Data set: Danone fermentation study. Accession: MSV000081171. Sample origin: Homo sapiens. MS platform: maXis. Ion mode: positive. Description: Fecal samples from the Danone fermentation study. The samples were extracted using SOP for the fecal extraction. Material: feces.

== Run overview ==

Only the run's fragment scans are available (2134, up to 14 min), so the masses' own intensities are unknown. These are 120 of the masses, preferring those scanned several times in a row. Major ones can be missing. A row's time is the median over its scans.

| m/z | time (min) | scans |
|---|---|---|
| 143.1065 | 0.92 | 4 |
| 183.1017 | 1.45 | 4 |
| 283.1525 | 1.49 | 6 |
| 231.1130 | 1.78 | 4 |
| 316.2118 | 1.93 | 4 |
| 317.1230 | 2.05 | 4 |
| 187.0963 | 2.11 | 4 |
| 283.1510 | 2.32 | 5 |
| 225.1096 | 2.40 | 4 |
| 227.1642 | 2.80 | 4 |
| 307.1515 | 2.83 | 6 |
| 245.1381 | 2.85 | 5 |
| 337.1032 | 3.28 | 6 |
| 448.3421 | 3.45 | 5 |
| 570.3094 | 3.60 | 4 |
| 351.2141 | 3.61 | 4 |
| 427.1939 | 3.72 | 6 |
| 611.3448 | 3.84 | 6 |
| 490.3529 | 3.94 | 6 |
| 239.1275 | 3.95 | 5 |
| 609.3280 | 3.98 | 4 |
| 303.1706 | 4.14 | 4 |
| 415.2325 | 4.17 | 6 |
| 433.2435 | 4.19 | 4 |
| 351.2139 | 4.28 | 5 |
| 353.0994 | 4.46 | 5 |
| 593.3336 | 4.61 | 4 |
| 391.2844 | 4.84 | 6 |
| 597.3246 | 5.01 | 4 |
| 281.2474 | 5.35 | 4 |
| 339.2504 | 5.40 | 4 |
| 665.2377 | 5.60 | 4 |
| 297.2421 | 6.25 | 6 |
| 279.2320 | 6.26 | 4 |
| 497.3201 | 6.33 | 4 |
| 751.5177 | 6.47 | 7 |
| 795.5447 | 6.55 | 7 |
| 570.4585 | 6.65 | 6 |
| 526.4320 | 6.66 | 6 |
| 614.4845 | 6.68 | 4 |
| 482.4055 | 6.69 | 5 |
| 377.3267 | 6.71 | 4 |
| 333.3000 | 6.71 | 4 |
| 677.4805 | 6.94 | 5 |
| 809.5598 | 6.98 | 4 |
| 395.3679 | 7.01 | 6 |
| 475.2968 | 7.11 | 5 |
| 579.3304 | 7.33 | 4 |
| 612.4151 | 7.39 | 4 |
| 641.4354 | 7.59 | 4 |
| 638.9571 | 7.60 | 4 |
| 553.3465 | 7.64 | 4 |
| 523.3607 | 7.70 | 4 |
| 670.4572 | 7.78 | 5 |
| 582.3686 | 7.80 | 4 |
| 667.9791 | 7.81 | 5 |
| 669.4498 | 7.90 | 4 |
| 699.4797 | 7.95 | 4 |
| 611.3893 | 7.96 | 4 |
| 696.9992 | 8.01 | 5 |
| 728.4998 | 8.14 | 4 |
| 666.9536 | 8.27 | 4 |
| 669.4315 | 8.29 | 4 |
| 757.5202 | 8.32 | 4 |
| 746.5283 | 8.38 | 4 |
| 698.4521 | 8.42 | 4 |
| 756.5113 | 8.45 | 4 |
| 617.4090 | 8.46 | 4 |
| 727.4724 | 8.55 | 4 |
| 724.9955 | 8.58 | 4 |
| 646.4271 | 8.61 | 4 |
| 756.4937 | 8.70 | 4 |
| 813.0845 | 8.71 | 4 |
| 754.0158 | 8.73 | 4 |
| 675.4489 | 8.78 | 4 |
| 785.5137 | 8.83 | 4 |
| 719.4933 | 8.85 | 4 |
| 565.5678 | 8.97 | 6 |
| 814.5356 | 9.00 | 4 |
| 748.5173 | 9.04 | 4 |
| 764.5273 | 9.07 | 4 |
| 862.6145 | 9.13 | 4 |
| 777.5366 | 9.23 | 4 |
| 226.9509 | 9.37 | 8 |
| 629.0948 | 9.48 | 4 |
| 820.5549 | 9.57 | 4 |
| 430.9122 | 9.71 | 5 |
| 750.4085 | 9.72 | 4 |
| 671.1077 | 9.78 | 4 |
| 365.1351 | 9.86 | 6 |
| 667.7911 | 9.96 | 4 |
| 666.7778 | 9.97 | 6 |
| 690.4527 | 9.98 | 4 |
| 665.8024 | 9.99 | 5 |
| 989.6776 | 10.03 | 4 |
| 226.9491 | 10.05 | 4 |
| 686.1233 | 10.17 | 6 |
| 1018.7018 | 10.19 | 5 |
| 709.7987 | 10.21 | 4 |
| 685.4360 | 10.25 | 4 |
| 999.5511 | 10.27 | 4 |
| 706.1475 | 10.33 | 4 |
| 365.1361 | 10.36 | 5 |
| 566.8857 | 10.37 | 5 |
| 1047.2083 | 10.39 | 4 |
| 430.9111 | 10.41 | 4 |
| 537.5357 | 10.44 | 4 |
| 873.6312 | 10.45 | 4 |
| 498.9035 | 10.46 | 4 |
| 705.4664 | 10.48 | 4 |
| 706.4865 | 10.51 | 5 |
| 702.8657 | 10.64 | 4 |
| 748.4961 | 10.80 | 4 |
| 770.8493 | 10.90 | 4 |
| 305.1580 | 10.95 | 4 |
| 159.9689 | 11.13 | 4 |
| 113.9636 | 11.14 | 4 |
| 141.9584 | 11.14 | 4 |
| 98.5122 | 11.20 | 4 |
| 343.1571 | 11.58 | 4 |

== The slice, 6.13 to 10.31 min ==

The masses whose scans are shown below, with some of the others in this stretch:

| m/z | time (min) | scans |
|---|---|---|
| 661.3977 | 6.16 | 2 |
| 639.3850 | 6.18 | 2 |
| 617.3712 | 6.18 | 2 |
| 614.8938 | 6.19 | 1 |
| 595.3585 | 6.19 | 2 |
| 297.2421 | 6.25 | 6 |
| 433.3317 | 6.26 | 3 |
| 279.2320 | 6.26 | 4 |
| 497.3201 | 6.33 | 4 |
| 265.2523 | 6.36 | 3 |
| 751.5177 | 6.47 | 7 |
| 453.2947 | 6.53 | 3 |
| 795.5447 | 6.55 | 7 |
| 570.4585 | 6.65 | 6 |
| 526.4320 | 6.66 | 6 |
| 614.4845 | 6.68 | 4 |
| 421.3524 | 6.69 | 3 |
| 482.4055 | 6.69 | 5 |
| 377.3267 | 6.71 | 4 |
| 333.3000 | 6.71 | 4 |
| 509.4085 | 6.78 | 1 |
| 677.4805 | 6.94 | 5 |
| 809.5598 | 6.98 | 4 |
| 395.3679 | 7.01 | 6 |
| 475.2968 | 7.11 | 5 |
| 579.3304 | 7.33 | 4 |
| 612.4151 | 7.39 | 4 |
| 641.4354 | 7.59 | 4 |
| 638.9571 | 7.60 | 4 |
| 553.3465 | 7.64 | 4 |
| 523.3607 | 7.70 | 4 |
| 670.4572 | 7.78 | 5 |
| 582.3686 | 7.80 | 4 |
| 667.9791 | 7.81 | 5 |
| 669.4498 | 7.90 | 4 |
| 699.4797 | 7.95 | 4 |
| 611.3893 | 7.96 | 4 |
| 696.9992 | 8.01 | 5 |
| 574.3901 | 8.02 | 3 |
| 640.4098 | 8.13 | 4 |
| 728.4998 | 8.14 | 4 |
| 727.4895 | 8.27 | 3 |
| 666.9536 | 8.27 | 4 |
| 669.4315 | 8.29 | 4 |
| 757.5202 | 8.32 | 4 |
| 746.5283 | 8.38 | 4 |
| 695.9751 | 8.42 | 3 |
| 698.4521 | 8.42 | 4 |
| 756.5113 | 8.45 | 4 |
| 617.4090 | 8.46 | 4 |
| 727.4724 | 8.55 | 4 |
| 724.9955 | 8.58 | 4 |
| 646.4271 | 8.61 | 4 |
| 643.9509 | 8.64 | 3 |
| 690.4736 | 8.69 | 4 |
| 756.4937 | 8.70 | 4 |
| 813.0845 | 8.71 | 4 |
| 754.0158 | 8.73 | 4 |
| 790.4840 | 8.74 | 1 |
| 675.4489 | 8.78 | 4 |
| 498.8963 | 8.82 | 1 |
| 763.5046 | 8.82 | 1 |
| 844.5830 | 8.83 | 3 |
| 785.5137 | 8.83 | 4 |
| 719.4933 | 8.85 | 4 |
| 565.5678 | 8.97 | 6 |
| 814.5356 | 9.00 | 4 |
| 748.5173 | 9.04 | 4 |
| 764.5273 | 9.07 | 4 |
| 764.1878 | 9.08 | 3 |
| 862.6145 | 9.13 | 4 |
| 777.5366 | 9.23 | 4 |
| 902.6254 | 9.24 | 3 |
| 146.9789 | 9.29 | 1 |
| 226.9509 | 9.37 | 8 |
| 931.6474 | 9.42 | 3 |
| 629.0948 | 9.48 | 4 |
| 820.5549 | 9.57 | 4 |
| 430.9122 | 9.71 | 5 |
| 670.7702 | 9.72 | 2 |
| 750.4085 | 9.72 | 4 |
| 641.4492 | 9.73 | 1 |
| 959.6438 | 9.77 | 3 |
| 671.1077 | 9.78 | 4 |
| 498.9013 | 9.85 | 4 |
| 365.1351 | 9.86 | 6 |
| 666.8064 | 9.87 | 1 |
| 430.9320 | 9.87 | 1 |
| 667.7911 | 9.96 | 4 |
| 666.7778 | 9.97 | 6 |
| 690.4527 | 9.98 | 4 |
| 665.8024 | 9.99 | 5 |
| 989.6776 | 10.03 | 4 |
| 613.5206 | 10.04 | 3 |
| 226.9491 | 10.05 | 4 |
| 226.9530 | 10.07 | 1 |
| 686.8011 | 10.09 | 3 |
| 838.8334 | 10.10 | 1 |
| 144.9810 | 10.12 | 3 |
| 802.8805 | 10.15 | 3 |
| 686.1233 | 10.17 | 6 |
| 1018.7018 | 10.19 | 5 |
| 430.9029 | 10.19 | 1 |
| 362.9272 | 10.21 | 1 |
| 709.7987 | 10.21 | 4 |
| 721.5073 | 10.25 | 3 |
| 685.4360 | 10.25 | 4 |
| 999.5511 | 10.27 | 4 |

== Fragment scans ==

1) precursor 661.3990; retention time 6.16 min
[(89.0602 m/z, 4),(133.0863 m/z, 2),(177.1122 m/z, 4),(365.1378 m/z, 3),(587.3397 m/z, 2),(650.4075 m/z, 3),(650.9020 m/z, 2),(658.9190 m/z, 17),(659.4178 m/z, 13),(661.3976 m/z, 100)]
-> Best ion formula, uncertain: C30H61O15+.

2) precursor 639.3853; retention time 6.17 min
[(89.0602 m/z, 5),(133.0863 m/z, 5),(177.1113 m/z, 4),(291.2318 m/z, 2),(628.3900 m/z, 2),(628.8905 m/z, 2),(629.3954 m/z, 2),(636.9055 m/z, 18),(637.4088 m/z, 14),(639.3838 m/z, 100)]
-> Small ions: 133.0863 C6H13O3+, 89.0602 C4H9O2+. Possible markers: 133.0863 (polyethylene glycol unit), 89.0602 (polyethylene glycol unit).

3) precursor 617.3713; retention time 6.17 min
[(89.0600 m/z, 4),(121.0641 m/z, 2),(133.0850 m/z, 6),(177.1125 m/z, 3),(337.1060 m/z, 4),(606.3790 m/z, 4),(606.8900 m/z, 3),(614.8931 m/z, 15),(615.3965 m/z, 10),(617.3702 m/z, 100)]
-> Small ions: 89.0600 C4H9O2+. Possible markers: 89.0600 (polyethylene glycol unit).

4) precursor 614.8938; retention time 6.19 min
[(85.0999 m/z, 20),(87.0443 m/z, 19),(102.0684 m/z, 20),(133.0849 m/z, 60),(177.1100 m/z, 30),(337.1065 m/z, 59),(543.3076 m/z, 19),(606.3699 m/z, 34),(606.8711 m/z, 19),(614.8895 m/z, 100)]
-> Small ions: 87.0443 C4H7O2+.

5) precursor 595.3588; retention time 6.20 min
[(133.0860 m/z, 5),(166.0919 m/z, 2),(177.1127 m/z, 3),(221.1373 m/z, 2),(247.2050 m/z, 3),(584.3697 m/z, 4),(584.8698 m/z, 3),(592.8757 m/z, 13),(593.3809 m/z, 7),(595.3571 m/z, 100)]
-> Small ions: 133.0860 C6H13O3+. Possible markers: 133.0860 (polyethylene glycol unit).

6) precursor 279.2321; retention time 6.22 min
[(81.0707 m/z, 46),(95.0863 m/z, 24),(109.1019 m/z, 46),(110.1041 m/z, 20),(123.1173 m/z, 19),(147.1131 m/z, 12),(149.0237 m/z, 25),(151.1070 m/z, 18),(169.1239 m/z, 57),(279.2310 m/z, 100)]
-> Composition C18H31O2+; not identified further.

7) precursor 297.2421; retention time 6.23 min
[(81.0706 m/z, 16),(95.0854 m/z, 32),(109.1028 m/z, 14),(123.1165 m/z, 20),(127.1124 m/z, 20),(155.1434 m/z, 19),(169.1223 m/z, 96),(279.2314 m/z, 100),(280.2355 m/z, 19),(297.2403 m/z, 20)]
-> Composition C18H33O3+; not identified further. Confidence 1.00.
Assigned peaks: 81.0706: C6H9+; 95.0854: C7H11+; 123.1165: C9H15+ (loss of C9H18O3); 127.1124: C8H15O+ (loss of C10H18O2); 155.1434: C10H19O+ (loss of C8H14O2); 169.1223: C10H17O2+ (loss of C8H16O); 279.2314: C18H31O2+ (loss of H2O); 297.2403: precursor

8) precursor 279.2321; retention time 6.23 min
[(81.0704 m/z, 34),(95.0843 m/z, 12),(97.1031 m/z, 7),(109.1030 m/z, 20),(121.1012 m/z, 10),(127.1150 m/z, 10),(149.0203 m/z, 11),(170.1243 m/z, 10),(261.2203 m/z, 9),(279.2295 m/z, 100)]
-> Precursor loses H2O to 261.2203. Small ions: 121.1012 C9H13+, 81.0704 C6H9+.

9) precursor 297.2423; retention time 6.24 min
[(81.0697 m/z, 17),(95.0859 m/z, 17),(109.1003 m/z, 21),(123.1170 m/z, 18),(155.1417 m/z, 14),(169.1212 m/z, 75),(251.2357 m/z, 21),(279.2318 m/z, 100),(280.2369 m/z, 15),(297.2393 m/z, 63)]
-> Tentative: FA 18:2;O (C18H32O3, [M+H]+). Only the carbons, unsaturation and extra oxygens of the chain are known.
Assigned peaks: 81.0697: C6H9+; 95.0859: C7H11+; 109.1003: C8H13+ (loss of C10H20O3); 123.1170: C9H15+ (loss of C9H18O3); 251.2357: C17H31O+ (loss of CH2O2); 279.2318: C18H31O2+ (loss of H2O); 297.2393: precursor

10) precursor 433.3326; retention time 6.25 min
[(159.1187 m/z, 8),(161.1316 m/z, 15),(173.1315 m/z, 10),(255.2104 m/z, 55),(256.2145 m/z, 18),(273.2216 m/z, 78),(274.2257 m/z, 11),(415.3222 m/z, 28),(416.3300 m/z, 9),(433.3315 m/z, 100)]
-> Composition C27H45O4+; not identified further. Confidence 1.00.
Assigned peaks: 161.1316: C12H17+; 173.1315: C13H17+; 255.2104: C19H27+ (loss of C8H18O4); 273.2216: C19H29O+ (loss of C8H16O3); 415.3222: C27H43O3+ (loss of H2O); 416.3300: C27H44O3+•; 433.3315: precursor

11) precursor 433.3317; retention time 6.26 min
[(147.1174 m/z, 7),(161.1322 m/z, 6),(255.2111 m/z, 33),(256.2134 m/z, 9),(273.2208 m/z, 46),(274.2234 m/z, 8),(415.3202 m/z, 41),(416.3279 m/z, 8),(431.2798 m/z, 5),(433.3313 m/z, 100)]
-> Composition C27H45O4+; not identified further. Confidence 1.00.
Assigned peaks: 147.1174: C11H15+; 161.1322: C12H17+; 255.2111: C19H27+ (loss of C8H18O4); 273.2208: C19H29O+ (loss of C8H16O3); 415.3202: C27H43O3+ (loss of H2O); 416.3279: C27H44O3+•; 433.3313: precursor

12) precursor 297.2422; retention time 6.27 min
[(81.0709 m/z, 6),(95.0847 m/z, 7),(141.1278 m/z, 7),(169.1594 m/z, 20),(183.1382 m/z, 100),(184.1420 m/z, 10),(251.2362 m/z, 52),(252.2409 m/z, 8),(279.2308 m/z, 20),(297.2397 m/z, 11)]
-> Composition C18H33O3+; not identified further. Confidence 0.99.
Assigned peaks: 95.0847: C7H11+; 141.1278: C9H17O+ (loss of C9H16O2); 169.1594: C11H21O+ (loss of C7H12O2); 183.1382: C11H19O2+ (loss of C7H14O); 251.2362: C17H31O+ (loss of CH2O2); 279.2308: C18H31O2+ (loss of H2O); 297.2397: precursor

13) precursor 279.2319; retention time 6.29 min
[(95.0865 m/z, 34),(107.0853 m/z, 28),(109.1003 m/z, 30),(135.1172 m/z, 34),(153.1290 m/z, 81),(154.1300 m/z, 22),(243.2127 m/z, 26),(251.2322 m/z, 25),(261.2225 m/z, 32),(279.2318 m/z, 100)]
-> Comes out with scan 9, and the two masses fit one molecule, C18H32O3, as [M+H]+ there and [M+H-H2O]+ here. The ion is then C18H31O2+.

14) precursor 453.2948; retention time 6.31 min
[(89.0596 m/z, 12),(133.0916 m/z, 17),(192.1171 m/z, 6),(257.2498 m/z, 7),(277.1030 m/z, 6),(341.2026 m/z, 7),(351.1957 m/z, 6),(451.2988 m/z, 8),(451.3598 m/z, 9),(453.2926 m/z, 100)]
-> Small ions: 89.0596 C4H9O2+. Possible markers: 89.0596 (polyethylene glycol unit).

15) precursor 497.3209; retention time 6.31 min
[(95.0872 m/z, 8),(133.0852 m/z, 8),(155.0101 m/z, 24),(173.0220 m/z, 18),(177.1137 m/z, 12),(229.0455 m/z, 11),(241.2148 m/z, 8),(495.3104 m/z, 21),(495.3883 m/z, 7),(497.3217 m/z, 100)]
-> Unknown.

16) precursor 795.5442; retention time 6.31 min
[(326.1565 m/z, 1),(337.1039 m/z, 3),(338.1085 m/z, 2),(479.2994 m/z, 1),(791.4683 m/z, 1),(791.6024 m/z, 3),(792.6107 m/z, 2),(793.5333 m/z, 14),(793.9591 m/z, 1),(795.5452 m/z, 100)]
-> Best ion formula, uncertain: C39H80NaO14+. This ion alone may not settle the call.

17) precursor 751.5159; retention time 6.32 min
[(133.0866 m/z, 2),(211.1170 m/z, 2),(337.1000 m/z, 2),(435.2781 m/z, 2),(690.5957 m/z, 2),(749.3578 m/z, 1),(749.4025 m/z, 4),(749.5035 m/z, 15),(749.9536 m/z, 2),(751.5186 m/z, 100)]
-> Best ion formula, uncertain: C37H76NaO13+. This ion alone may not settle the call.

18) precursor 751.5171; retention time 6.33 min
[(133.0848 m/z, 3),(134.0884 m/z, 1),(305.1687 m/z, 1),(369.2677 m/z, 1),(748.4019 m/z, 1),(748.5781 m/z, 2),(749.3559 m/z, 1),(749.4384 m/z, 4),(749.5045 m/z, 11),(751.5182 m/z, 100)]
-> Best ion formula, uncertain: C37H76NaO13+. This ion alone may not settle the call.

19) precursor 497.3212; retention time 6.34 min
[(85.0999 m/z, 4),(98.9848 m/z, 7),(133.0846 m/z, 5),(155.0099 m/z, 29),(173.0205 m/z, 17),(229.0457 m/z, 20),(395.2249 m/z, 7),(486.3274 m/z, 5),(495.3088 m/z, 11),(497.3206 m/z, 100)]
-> No confident match or formula.

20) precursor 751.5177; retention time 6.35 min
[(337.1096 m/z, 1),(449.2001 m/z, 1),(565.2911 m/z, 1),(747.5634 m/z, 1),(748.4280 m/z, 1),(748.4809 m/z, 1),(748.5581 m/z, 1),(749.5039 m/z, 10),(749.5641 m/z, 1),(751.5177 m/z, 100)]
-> Best ion formula, uncertain: C37H76NaO13+. This ion alone may not settle the call.

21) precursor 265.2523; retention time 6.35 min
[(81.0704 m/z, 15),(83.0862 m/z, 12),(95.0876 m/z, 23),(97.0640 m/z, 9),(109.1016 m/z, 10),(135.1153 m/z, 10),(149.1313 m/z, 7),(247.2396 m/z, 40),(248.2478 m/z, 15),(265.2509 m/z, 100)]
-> Composition C18H33O+; not identified further.

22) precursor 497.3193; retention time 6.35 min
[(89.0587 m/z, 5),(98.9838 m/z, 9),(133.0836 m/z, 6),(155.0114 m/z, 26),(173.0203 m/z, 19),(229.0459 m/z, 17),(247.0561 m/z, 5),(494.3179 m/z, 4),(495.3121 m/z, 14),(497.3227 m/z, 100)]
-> Small ions: 89.0587 C4H9O2+. Possible markers: 89.0587 (polyethylene glycol unit).

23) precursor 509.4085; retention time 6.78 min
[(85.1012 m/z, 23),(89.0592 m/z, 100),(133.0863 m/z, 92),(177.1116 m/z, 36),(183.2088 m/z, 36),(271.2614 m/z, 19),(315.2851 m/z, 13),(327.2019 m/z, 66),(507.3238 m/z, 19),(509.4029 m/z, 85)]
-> Ion C27H57O8+, likely [M+H]+ of C27H56O8; structure open. Confidence 0.85.
Possible structures for C27H56O8 [M+H]+ (probability): CCCCCCCCCCCCCOCCOCCOCCOCCOCCOCCOCCO, p=27%; CC(C)CCCCCCCCCCOCCOCCOCCOCCOCCOCCOCCO, p=11%; other, p=62%
Assigned peaks: 85.1012: C6H13+; 271.2614: C17H35O2+; 327.2019: C14H31O8+ (loss of C13H26); 509.4029: precursor

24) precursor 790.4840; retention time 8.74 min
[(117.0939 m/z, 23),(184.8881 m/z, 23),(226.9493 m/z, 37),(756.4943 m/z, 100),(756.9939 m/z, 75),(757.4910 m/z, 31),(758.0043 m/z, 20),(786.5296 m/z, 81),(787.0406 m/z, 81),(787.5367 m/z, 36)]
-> Precursor loses H2S to 756.4943.

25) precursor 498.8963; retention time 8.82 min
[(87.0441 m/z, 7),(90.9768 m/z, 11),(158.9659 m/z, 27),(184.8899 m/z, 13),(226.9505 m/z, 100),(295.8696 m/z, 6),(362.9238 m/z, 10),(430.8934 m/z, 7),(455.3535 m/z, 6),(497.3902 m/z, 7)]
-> Reads as inorganic or metal-containing ion. Confidence 0.65.

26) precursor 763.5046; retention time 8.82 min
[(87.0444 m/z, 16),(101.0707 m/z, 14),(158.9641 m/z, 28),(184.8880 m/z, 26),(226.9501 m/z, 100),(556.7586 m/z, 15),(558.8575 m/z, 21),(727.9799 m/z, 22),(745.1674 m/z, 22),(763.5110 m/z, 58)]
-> Small ions: 101.0707 C4H9N2O+, 87.0444 C4H7O2+.

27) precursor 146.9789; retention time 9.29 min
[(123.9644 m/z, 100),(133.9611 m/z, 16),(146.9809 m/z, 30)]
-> Reads as inorganic or metal-containing ion. Confidence 0.80.

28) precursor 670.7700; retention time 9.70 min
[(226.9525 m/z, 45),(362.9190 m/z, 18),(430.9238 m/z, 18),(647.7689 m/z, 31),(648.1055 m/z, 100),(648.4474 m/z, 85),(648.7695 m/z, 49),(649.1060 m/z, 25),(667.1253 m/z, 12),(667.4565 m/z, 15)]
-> Reads as inorganic or metal-containing ion. Confidence 0.65.

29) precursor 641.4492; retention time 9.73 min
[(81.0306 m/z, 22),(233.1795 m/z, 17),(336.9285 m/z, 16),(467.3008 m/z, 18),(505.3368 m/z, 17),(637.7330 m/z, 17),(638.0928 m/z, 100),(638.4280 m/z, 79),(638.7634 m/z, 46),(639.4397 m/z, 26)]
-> No confident match or formula.

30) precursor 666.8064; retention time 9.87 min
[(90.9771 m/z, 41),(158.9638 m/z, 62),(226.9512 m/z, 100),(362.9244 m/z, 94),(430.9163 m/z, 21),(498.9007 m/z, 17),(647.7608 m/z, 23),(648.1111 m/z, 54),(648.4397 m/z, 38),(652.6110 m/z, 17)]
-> Reads as inorganic or metal-containing ion. Confidence 0.65.

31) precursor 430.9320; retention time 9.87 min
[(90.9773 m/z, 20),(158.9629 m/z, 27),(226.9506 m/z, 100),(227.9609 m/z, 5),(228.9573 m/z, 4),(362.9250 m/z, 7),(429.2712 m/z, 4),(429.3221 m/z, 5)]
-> Reads as inorganic or metal-containing ion. Confidence 0.80.

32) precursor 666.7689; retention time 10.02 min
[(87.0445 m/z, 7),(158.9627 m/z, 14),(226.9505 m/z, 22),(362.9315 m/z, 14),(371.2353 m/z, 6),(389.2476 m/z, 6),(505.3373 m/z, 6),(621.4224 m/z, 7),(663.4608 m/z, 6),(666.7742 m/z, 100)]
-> Reads as inorganic or metal-containing ion. This scan alone may not settle the call. Confidence 0.78.

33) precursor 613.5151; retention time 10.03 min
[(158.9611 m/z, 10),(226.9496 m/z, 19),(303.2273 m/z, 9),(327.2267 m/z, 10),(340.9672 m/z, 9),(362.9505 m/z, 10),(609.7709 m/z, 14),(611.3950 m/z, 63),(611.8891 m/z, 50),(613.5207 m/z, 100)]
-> Best ion formula, uncertain: C40H69O4+. This scan alone may not settle the call. Much of the strong signal is not assigned to this ion.

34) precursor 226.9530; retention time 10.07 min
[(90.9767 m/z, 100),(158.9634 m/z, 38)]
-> Reads as salt cluster ion. Confidence 0.97.

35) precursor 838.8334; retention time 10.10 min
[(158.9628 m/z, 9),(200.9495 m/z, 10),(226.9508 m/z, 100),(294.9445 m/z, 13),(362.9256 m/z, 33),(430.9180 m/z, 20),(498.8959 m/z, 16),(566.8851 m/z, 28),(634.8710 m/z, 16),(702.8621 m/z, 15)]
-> Reads as salt cluster ion. Confidence 0.77.

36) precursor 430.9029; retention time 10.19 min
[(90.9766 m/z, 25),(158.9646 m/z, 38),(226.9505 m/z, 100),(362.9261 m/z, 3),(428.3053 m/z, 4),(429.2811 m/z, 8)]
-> Reads as inorganic or metal-containing ion. Confidence 0.80.

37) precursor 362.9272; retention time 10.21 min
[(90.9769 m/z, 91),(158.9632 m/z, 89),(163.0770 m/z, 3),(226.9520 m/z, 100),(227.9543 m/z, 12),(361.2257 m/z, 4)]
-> Reads as salt cluster ion. Confidence 0.80.

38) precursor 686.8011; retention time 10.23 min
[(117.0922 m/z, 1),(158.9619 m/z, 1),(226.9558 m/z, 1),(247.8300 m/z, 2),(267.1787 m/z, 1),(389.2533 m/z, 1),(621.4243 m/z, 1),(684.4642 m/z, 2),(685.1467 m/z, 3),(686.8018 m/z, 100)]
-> Unknown.

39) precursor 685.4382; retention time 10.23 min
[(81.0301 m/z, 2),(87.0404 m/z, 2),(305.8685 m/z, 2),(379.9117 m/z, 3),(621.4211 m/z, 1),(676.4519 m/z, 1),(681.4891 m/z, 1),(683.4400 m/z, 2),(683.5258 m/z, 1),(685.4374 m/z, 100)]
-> Best ion formula, uncertain: C42H63NaO4P+. This ion alone may not settle the call.

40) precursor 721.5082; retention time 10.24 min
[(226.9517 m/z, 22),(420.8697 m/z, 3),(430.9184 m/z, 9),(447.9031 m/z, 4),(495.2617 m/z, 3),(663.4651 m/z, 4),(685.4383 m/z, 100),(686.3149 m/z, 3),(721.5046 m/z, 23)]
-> Best ion formula, uncertain: C44H70N2O4P+. This ion alone may not settle the call. Much of the strong signal is not assigned to this ion.

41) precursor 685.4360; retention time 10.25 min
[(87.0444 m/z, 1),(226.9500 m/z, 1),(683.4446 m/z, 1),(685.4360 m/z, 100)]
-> Composition C42H63NaO4P+; not identified further. This ion alone may not settle the call.

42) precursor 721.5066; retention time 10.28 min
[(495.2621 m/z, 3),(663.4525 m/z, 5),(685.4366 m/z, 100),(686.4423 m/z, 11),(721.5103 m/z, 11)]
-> Best ion formula, uncertain: C44H70N2O4P+. This ion alone may not settle the call. Much of the strong signal is not assigned to this ion.

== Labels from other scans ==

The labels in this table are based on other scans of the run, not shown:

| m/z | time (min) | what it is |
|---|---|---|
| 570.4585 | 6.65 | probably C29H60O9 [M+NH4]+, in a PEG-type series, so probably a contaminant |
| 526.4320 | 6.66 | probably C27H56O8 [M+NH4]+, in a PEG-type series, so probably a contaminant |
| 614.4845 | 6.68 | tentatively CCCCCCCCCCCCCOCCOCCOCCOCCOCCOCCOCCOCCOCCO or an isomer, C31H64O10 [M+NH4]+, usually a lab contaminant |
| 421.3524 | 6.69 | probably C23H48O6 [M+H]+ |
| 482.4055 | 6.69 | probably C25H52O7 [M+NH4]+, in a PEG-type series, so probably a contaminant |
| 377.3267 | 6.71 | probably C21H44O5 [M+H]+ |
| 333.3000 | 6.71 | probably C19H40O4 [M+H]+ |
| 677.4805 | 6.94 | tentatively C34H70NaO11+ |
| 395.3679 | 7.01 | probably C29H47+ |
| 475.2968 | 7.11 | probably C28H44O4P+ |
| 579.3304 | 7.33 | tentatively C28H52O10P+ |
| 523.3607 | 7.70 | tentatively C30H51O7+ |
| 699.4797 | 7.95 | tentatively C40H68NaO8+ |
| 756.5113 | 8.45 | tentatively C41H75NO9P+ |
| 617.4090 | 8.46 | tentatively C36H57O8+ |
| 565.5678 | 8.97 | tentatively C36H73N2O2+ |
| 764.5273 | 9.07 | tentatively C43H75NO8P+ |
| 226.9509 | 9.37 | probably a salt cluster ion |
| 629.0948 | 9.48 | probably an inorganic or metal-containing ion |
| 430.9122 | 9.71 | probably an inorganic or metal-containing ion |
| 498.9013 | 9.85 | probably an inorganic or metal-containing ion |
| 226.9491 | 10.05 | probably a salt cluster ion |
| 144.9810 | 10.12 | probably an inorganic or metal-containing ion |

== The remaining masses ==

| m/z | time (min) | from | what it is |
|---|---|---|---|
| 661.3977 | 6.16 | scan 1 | tentatively C30H61O15+, in a PEG-type series, so probably a contaminant |
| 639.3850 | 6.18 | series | probably a PEG-type polymer or detergent, in a series 44.026 Da apart in neutral mass |
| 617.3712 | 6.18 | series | probably a PEG-type polymer or detergent, in a series 44.026 Da apart in neutral mass |
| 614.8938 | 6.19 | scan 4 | not assigned |
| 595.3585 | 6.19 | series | probably a PEG-type polymer or detergent, in a series 44.026 Da apart in neutral mass |
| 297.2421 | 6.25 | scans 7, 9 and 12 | tentatively FA 18:2;O or an isomer, C18H32O3 [M+H]+ |
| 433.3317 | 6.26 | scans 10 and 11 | C27H45O4+ |
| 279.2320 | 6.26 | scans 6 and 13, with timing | probably [M+H-H2O]+ of the molecule that gives 297.2421 (tentatively FA 18:2;O or an isomer) |
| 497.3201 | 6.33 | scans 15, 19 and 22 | not assigned |
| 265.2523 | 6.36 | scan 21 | probably C18H33O+ |
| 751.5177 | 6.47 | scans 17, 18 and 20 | tentatively C37H76NaO13+ |
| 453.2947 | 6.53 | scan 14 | not assigned |
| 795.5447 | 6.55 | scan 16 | tentatively C39H80NaO14+ |
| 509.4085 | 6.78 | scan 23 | probably C27H56O8 [M+H]+ |
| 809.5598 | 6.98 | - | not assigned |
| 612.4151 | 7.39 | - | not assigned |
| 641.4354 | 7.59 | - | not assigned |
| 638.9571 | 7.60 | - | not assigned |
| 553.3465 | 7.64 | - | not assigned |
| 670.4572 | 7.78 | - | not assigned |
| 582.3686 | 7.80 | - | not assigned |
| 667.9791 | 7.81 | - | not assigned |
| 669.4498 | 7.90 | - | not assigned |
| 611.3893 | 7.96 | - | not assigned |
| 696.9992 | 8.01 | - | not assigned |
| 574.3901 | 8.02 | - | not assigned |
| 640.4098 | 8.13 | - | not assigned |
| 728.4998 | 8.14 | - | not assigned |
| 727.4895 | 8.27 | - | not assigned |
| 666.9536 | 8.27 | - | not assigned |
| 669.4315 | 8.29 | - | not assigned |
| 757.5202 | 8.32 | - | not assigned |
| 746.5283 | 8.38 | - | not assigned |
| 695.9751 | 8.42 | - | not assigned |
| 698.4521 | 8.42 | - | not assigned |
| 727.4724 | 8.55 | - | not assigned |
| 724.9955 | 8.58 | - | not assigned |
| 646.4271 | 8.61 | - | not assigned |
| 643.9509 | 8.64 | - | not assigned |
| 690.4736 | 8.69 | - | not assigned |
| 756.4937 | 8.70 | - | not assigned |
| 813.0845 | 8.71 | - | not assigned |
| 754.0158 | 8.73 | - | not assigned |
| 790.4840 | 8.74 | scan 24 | not assigned |
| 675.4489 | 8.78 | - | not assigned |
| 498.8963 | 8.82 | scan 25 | probably an inorganic or metal-containing ion |
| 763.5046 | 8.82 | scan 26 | not assigned |
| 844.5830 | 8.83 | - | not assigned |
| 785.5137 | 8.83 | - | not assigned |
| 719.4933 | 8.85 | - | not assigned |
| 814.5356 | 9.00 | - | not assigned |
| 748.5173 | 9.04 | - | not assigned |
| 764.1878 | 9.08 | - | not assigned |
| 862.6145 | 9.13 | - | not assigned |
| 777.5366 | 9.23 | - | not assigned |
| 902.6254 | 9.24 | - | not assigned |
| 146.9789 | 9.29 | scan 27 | probably an inorganic or metal-containing ion |
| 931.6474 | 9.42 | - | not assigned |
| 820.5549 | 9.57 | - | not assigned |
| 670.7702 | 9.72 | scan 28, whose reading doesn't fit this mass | not assigned |
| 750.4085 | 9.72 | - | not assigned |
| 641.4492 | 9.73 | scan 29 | not assigned |
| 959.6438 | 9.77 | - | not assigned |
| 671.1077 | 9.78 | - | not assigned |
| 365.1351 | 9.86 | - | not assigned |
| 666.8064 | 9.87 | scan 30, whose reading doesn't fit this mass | not assigned |
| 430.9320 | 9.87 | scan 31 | probably an inorganic or metal-containing ion |
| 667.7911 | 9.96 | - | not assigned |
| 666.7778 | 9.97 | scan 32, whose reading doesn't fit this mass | not assigned |
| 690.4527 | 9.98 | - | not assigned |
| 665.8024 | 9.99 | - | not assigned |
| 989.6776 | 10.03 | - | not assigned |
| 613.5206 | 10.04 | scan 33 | tentatively C40H69O4+ (the spectrum may be mixed) |
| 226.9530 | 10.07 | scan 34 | probably a salt cluster ion |
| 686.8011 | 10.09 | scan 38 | not assigned |
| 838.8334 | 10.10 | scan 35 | probably a salt cluster ion |
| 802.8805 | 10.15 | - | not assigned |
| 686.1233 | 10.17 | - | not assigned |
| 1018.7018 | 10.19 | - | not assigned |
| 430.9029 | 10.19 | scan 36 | probably an inorganic or metal-containing ion |
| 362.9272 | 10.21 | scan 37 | probably a salt cluster ion |
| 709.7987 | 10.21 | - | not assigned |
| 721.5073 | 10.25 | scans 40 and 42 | tentatively C44H70N2O4P+ (the spectrum may be mixed) |
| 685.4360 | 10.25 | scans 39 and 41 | tentatively C42H63NaO4P+ |
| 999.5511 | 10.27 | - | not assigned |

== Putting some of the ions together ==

- At 6.25 min, 2 masses probably come from one molecule, tentatively FA 18:2;O or an isomer (C18H32O3): 297.2421 [M+H]+ and 279.2320 [M+H-H2O]+.